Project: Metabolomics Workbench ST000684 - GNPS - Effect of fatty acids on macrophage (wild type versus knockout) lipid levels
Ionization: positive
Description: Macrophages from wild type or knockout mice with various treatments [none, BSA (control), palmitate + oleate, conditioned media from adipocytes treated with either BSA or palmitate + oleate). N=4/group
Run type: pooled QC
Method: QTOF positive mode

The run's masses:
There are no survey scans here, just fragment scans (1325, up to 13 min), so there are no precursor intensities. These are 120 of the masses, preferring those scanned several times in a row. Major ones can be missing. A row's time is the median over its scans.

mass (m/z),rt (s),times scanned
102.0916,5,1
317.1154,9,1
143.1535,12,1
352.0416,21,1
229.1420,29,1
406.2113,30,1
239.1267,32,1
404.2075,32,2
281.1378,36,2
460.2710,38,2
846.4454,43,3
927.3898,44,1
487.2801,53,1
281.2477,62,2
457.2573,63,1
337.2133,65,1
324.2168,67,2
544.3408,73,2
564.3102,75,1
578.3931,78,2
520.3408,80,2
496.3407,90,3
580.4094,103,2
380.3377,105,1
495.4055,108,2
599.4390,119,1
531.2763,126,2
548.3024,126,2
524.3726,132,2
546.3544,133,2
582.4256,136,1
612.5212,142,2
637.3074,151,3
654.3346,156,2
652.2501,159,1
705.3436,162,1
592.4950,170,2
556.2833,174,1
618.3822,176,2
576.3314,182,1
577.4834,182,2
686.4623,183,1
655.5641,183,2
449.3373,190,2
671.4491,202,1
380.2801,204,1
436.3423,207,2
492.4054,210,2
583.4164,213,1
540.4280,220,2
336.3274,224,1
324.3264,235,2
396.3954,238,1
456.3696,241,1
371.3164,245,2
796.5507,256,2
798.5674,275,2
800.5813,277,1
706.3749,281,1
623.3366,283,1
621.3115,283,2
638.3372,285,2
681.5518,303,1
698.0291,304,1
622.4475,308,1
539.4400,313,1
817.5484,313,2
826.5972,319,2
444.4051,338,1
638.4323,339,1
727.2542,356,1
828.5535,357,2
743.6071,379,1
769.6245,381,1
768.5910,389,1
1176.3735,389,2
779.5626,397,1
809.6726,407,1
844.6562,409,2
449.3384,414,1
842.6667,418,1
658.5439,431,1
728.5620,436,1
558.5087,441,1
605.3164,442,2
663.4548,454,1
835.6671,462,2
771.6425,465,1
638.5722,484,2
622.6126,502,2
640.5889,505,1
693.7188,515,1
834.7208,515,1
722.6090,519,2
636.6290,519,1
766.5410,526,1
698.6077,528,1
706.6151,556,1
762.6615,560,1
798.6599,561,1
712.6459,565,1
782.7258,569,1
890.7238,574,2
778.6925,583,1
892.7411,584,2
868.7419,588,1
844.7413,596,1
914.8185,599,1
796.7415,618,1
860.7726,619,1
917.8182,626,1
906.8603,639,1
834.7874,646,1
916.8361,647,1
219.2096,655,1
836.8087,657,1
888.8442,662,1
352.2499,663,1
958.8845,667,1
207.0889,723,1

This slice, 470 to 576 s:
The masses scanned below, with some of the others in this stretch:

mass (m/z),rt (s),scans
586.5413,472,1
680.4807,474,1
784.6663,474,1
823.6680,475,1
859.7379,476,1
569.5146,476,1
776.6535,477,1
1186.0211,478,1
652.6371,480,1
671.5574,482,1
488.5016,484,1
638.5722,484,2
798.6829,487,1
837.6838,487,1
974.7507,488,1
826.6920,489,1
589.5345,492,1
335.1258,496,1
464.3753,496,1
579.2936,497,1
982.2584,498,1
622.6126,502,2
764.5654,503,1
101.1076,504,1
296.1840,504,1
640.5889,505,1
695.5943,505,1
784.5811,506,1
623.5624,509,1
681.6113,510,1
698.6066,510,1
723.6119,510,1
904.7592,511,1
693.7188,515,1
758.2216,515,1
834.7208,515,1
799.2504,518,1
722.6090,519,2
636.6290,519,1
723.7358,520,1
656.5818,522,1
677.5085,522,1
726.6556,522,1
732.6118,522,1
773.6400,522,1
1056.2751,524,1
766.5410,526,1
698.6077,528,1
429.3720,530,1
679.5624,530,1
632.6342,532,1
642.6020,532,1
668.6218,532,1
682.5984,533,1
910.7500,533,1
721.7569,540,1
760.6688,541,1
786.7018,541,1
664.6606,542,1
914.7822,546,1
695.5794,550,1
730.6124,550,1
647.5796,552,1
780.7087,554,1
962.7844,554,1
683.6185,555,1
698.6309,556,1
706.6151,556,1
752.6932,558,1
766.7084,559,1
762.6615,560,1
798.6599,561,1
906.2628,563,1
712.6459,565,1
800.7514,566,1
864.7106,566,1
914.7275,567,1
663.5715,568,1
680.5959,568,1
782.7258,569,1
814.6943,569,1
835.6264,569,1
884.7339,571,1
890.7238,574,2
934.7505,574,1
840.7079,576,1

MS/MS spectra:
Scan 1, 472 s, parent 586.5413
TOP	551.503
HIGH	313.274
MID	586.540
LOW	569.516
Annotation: DG 16:0_16:0, C35H68O5, [M+NH4]+; diacylglycerol by its class-specific fragments.
Peak formulas, by exact mass:
586.540: C35H72NO5+ precursor
569.516: C35H69O5+ (loss of NH3)
551.503: C35H67O4+ (loss of H2O + NH3)
313.274: C19H37O3+

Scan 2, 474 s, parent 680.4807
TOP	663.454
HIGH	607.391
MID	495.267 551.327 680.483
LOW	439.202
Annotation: [M+NH4]+ of C42H63O4P; best candidate, uncertain: Tris(2,4-di-tert-butylphenyl)phosphate, CC(C)(C)c1ccc(OP(=O)(Oc2ccc(C(C)(C)C)cc2C(C)(C)C)Oc2ccc(C(C)(C)C)cc2C(C)(C)C)c(C(C)(C)C)c1. Class: Organic phosphoric acids and derivatives.
Peak formulas, by exact mass:
680.483: C42H67NO4P+ precursor
663.454: C42H64O4P+ (loss of NH3)
607.391: C38H56O4P+ (loss of C4H11N)
551.327: C34H48O4P+ (loss of C8H19N)
495.267: C30H40O4P+ (loss of C12H27N)
439.202: C26H32O4P+
Chance of each structure for C42H63O4P [M+NH4]+:
Tris(2,4-di-tert-butylphenyl)phosphate, CC(C)(C)c1ccc(OP(=O)(Oc2ccc(C(C)(C)C)cc2C(C)(C)C)Oc2ccc(C(C)(C)C)cc2C(C)(C)C)c(C(C)(C)C)c1: 0.50
tris(3,5-ditert-butylphenyl) phosphate, CC(C)(C)c1cc(OP(=O)(Oc2cc(C(C)(C)C)cc(C(C)(C)C)c2)Oc2cc(C(C)(C)C)cc(C(C)(C)C)c2)cc(C(C)(C)C)c1: 0.04
not listed: 0.46

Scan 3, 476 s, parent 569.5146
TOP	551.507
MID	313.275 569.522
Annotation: Elutes with scan 1, and together they fit one molecule, C35H68O5, as [M+NH4]+ there and [M+H]+ here. The ion is then C35H69O5+.

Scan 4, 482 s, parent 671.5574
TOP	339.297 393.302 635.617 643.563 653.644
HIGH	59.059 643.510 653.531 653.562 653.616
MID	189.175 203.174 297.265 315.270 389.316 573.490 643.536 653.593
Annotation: Ion formula probably C41H76NaO5+. Another ion of the same compound would help confirm this.

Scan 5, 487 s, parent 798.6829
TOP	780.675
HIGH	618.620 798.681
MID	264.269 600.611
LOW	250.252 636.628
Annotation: Ion formula C47H92NO8+; adduct and structure open.

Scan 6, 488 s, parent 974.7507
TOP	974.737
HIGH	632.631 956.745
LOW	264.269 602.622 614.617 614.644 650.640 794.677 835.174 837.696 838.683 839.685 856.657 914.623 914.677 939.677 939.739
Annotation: Ion formula C54H104NO13+; adduct and structure open.

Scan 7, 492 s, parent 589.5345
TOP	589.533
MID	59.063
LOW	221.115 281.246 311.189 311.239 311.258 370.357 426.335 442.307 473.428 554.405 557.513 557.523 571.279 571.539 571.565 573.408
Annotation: Ion formula probably C37H69N2O3+. Another ion of the same compound would help confirm this.

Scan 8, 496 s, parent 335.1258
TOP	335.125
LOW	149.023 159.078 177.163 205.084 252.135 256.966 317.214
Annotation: Ion formula C19H20NaO4+; adduct and structure open. Another ion of the same compound would help confirm this.

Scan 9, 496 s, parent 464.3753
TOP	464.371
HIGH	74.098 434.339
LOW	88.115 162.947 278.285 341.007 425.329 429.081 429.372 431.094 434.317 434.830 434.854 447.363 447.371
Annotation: Ion formula probably C28H50NO4+. A better scan would help confirm this.

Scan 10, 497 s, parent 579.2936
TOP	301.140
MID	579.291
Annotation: Ion formula probably C32H44NaO8+. A better scan would help confirm this.
Peak formulas, by exact mass:
579.291: C32H44NaO8+ precursor
301.140: C16H22NaO4+

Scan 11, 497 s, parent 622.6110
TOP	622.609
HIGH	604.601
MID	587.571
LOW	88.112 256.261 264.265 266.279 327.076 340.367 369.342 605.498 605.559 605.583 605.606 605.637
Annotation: Probably Cer 40:1;O2, C40H79NO3, as [M+H]+.
Peak formulas, by exact mass:
622.609: C40H80NO3+ precursor
605.583: C40H77O3+ (loss of NH3)
604.601: C40H78NO2+ (loss of H2O)
587.571: C40H75O2+ (loss of H2O + NH3)
88.112: C5H14N+

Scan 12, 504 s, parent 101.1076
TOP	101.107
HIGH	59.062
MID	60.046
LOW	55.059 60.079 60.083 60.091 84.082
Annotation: Ion C5H13N2+, likely [M+H]+ of C5H12N2; structure open.

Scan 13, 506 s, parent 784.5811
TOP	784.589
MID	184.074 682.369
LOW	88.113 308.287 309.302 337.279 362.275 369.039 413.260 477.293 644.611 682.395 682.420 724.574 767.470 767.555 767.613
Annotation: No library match. Formula: undetermined. Mass differences fit NH3 to 767.555. Low-mass fragments fit 88.113 C5H14N+.

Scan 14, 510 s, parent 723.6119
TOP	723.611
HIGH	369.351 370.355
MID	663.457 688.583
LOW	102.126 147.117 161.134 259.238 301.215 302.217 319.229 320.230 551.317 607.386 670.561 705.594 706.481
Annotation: Ion formula probably C47H80NO4+. The selected precursor is its M+1 isotope peak.

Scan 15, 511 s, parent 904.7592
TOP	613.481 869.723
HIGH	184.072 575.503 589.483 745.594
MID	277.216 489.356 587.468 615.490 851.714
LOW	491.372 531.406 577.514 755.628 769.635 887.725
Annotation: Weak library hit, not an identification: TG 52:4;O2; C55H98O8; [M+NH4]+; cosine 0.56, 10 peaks. Formula: undetermined.

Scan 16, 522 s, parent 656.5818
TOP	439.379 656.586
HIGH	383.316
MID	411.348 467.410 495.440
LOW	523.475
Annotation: Lipid: TG 36:0 (C39H74O6, [M+NH4]+).
Peak formulas, by exact mass:
656.586: C39H78NO6+ precursor
495.440: C31H59O4+ (loss of C8H19NO2)
467.410: C29H55O4+ (loss of C10H23NO2)
439.379: C27H51O4+
411.348: C25H47O4+
383.316: C23H43O4+

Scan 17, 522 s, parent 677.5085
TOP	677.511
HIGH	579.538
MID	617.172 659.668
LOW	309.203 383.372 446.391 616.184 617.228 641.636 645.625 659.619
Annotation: Comes out with scan 16, and the two masses fit one molecule, C39H74O6, as [M+NH4]+ there and [M+K]+ here. Going by this scan only: Reads as inorganic or metal-containing ion.

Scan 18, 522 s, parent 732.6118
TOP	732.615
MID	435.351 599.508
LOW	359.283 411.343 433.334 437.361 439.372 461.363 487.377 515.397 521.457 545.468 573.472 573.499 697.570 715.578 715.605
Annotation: Ion formula C45H82NO6+; adduct and structure open. Class: Glycerolipids.
Peak formulas, by exact mass:
732.615: C45H82NO6+ precursor
715.605: C45H81NO5+•
697.570: C45H77O5+ (loss of H2O + NH3)
573.472: C36H63NO4+•
521.457: C33H61O4+
515.397: C32H53NO4+•
487.377: C31H51O4+
461.363: C29H49O4+
437.361: C27H49O4+

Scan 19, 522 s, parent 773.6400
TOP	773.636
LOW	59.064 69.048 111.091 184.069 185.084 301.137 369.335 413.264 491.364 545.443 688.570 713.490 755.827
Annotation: Ion formula probably C47H85N2O6+. Another ion of the same compound would help confirm this.
Peak formulas, by exact mass:
773.636: C47H85N2O6+ precursor
545.443: C34H59NO4+•
413.264: C21H37N2O6+
369.335: C23H45O3+
301.137: C13H21N2O6+
111.091: C6H11N2+

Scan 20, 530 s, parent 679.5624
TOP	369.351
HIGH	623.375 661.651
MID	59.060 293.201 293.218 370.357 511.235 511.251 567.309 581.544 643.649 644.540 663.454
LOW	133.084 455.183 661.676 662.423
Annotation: Ion formula probably C45H75O4+. A better scan would help confirm this.

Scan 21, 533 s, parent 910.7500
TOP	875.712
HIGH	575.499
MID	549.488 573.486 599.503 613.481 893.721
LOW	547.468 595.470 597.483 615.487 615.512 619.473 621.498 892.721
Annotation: Ion formula probably C57H100NO7+.
Peak formulas, by exact mass:
893.721: C57H97O7+ (loss of NH3)
875.712: C57H95O6+ (loss of H2O + NH3)
613.481: C39H65O5+
599.503: C39H67O4+
597.483: C39H65O4+
595.470: C39H63O4+
575.499: C37H67O4+
573.486: C37H65O4+
549.488: C35H65O4+

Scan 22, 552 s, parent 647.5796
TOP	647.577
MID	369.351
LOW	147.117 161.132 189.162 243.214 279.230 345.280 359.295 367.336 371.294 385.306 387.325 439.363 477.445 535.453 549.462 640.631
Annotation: Tentatively the lipid CE 18:3 (C45H74O2, [M+H]+).
Peak formulas, by exact mass:
647.577: C45H75O2+ precursor
535.453: C37H59O2+ (loss of C8H16)
477.445: C35H57+ (loss of C10H18O2)
371.294: C25H39O2+
369.351: C27H45+
367.336: C27H43+
359.295: C24H39O2+
279.230: C18H31O2+

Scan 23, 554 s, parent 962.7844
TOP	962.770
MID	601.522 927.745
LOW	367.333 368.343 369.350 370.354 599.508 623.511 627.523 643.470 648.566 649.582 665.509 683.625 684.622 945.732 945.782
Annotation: Ion formula probably C59H105NNaO7+. Another ion of the same compound would help confirm this.
Peak formulas, by exact mass:
962.770: C59H105NNaO7+ precursor
684.622: C43H83NNaO3+
683.625: C44H84NaO3+
649.582: C44H75NO2+•
601.522: C40H68NNaO+•

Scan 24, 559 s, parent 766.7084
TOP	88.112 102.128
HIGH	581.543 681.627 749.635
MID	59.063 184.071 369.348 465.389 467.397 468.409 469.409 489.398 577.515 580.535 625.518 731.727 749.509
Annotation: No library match. Formula: undetermined. Low-mass fragments fit 102.128 C6H16N+, 88.112 C5H14N+.

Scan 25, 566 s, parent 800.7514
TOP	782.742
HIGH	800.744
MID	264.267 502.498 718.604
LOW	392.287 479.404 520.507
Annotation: Ion C52H98NO4+, likely [M+H]+ of C52H97NO4; structure open.
Peak formulas, by exact mass:
800.744: C52H98NO4+ precursor
782.742: C52H96NO3+ (loss of H2O)
502.498: C34H64NO+
264.267: C18H34N+
Chance of each structure for C52H97NO4 [M+H]+:
CCCCCC=CCC=CCCCCCCCC(=O)OCC(NC(=O)CCCCCCCCCCCCCCC)C(O)C=CCCCCCCCCCCCCC (in silico): 0.18
not listed: 0.82

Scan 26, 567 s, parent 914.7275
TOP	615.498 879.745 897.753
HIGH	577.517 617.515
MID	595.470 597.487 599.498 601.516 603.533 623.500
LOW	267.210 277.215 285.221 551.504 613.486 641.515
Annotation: Ion formula probably C59H96NO6+.
Peak formulas, by exact mass:
623.500: C41H67O4+
615.498: C39H67O5+
603.533: C39H71O4+
601.516: C39H69O4+
597.487: C39H65O4+
595.470: C39H63O4+
577.517: C37H69O4+
285.221: C20H29O+
277.215: C18H29O2+

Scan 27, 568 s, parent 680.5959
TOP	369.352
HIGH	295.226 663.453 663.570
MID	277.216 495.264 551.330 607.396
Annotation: Ion C45H78NO3+, likely [M+NH4]+ of C45H74O3; structure open. Class: Steroids and steroid derivatives.
Peak formulas, by exact mass:
663.570: C45H75O3+ (loss of NH3)
369.352: C27H45+
295.226: C18H31O3+
277.216: C18H29O2+

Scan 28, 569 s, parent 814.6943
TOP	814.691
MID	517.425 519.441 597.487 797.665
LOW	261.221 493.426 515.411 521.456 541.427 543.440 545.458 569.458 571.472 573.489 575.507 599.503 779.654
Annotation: Level 3: TG 48:5 | C51H88O6 | [M+NH4]+. Sum composition; the individual chains are not resolved.
Peak formulas, by exact mass:
814.691: C51H92NO6+ precursor
797.665: C51H89O6+ (loss of NH3)
779.654: C51H87O5+ (loss of H2O + NH3)
599.503: C39H67O4+
597.487: C39H65O4+
573.489: C37H65O4+
571.472: C37H63O4+
569.458: C37H61O4+
545.458: C35H61O4+
543.440: C35H59O4+
541.427: C35H57O4+
521.456: C33H61O4+
519.441: C33H59O4+
517.425: C33H57O4+
515.411: C33H55O4+
261.221: C18H29O+

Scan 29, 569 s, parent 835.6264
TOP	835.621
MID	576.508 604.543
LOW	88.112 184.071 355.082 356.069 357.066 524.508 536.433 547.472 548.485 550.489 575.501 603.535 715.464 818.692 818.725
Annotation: Appears at about the same time as scan 28, and together they fit one molecule, C51H88O6, as [M+NH4]+ there and [M+K]+ here. That would make the ion C51H88KO6+.
Peak formulas, by exact mass:
835.621: C51H88KO6+ precursor
604.543: C39H72O4+•
603.535: C39H71O4+
576.508: C37H68O4+•
575.501: C37H67O4+
547.472: C35H63O4+
536.433: C35H61KO+•

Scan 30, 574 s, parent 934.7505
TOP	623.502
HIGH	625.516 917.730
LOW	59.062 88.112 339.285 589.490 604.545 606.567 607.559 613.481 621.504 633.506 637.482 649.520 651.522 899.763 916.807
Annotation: Ion C59H100NO7+, likely [M+NH4]+ of C59H96O7; structure open. Class: Glycerolipids.
Peak formulas, by exact mass:
649.520: C43H69O4+
637.482: C41H65O5+
633.506: C39H69O6+
625.516: C41H69O4+
623.502: C41H67O4+
621.504: C38H69O6+
613.481: C39H65O5+
604.545: C42H70NO+

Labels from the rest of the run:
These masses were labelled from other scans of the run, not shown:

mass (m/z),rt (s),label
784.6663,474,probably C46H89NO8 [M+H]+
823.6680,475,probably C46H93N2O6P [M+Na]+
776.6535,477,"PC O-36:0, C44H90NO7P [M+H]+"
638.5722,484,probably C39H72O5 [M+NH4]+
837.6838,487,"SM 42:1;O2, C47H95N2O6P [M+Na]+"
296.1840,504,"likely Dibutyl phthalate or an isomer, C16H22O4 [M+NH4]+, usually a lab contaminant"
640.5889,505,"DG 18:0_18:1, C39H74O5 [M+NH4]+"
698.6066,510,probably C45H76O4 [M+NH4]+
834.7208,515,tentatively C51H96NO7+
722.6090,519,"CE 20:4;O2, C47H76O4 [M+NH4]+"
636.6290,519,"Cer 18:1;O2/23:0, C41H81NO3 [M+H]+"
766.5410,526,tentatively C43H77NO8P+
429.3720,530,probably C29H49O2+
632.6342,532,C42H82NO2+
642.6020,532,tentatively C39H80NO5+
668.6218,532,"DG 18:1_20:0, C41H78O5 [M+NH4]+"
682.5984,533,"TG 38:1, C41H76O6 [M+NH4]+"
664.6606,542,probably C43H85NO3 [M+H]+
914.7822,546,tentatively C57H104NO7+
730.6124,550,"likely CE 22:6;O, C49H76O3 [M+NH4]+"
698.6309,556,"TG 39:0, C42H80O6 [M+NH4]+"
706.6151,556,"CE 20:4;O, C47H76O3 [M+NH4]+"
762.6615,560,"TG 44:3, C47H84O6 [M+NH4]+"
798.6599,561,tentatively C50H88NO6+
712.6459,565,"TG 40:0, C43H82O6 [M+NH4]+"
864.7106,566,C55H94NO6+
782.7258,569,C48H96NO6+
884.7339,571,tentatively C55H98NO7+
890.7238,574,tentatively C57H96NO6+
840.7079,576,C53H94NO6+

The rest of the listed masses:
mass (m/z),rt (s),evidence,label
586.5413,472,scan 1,"DG 16:0_16:0, C35H68O5 [M+NH4]+"
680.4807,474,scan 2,"tentatively Tris(2,4-di-tert-butylphenyl)phosphate, C42H63O4P [M+NH4]+, usually a lab contaminant"
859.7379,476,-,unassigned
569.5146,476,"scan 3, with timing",probably [M+H]+ of the molecule that gives 586.5413 (DG 16:0_16:0)
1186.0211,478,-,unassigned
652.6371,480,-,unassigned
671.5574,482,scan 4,tentatively C41H76NaO5+
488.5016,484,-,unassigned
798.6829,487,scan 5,probably C47H92NO8+
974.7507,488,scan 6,probably C54H104NO13+
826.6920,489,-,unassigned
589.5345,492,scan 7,tentatively C37H69N2O3+
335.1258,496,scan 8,probably C19H20NaO4+
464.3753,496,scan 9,tentatively C28H50NO4+
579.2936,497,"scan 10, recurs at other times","tentatively C32H44NaO8+ (perhaps background, or a peak's tail)"
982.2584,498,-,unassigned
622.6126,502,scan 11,"likely Cer 40:1;O2, C40H79NO3 [M+H]+"
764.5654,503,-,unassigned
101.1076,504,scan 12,probably C5H12N2 [M+H]+
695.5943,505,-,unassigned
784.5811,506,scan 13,unassigned
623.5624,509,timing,probably [M+H]+ of the molecule that gives 640.5889 (DG 18:0_18:1)
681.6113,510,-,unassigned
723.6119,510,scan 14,perhaps an isotope peak of C47H80NO4+
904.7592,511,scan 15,unassigned
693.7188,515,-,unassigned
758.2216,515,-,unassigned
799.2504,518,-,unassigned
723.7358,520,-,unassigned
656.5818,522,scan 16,"TG 36:0, C39H74O6 [M+NH4]+"
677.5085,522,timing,probably [M+K]+ of the molecule that gives 656.5818 (TG 36:0)
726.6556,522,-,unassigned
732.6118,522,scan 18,C45H82NO6+
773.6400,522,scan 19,tentatively C47H85N2O6+
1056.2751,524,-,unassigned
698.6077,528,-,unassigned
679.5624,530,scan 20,tentatively C45H75O4+
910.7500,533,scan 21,tentatively C57H100NO7+
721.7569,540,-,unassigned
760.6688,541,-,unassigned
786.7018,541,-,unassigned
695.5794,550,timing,probably [M+H-H2O]+ of the molecule that gives 730.6124 (likely CE 22:6;O)
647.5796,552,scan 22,"tentatively CE 18:3, C45H74O2 [M+H]+"
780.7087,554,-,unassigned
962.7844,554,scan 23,tentatively C59H105NNaO7+
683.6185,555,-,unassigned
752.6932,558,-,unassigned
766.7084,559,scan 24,unassigned
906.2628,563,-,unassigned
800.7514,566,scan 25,probably C52H97NO4 [M+H]+
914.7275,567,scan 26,tentatively C59H96NO6+
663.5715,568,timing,probably [M+H]+ of the molecule that gives 680.5959 (C45H74O3)
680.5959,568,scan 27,probably C45H74O3 [M+NH4]+
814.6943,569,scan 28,"TG 48:5, C51H88O6 [M+NH4]+"
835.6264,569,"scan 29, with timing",probably [M+K]+ of the molecule that gives 814.6943 (TG 48:5)
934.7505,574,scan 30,probably C59H96O7 [M+NH4]+

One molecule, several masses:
- At 472 s, 2 masses probably come from one molecule, DG 16:0_16:0 (C35H68O5): 586.5413 [M+NH4]+ and 569.5146 [M+H]+.
- At 505 s, 2 masses probably come from one molecule, DG 18:0_18:1 (C39H74O5): 640.5889 [M+NH4]+ and 623.5624 [M+H]+.
- At 522 s, 2 masses probably come from one molecule, TG 36:0 (C39H74O6): 656.5818 [M+NH4]+ and 677.5085 [M+K]+.
- At 550 s, 2 masses probably come from one molecule, likely CE 22:6;O (C49H76O3): 730.6124 [M+NH4]+ and 695.5794 [M+H-H2O]+.
- At 568 s, 2 masses probably come from one molecule, C45H74O3: 680.5959 [M+NH4]+ and 663.5715 [M+H]+.
- At 569 s, 2 masses probably come from one molecule, TG 48:5 (C51H88O6): 814.6943 [M+NH4]+ and 835.6264 [M+K]+.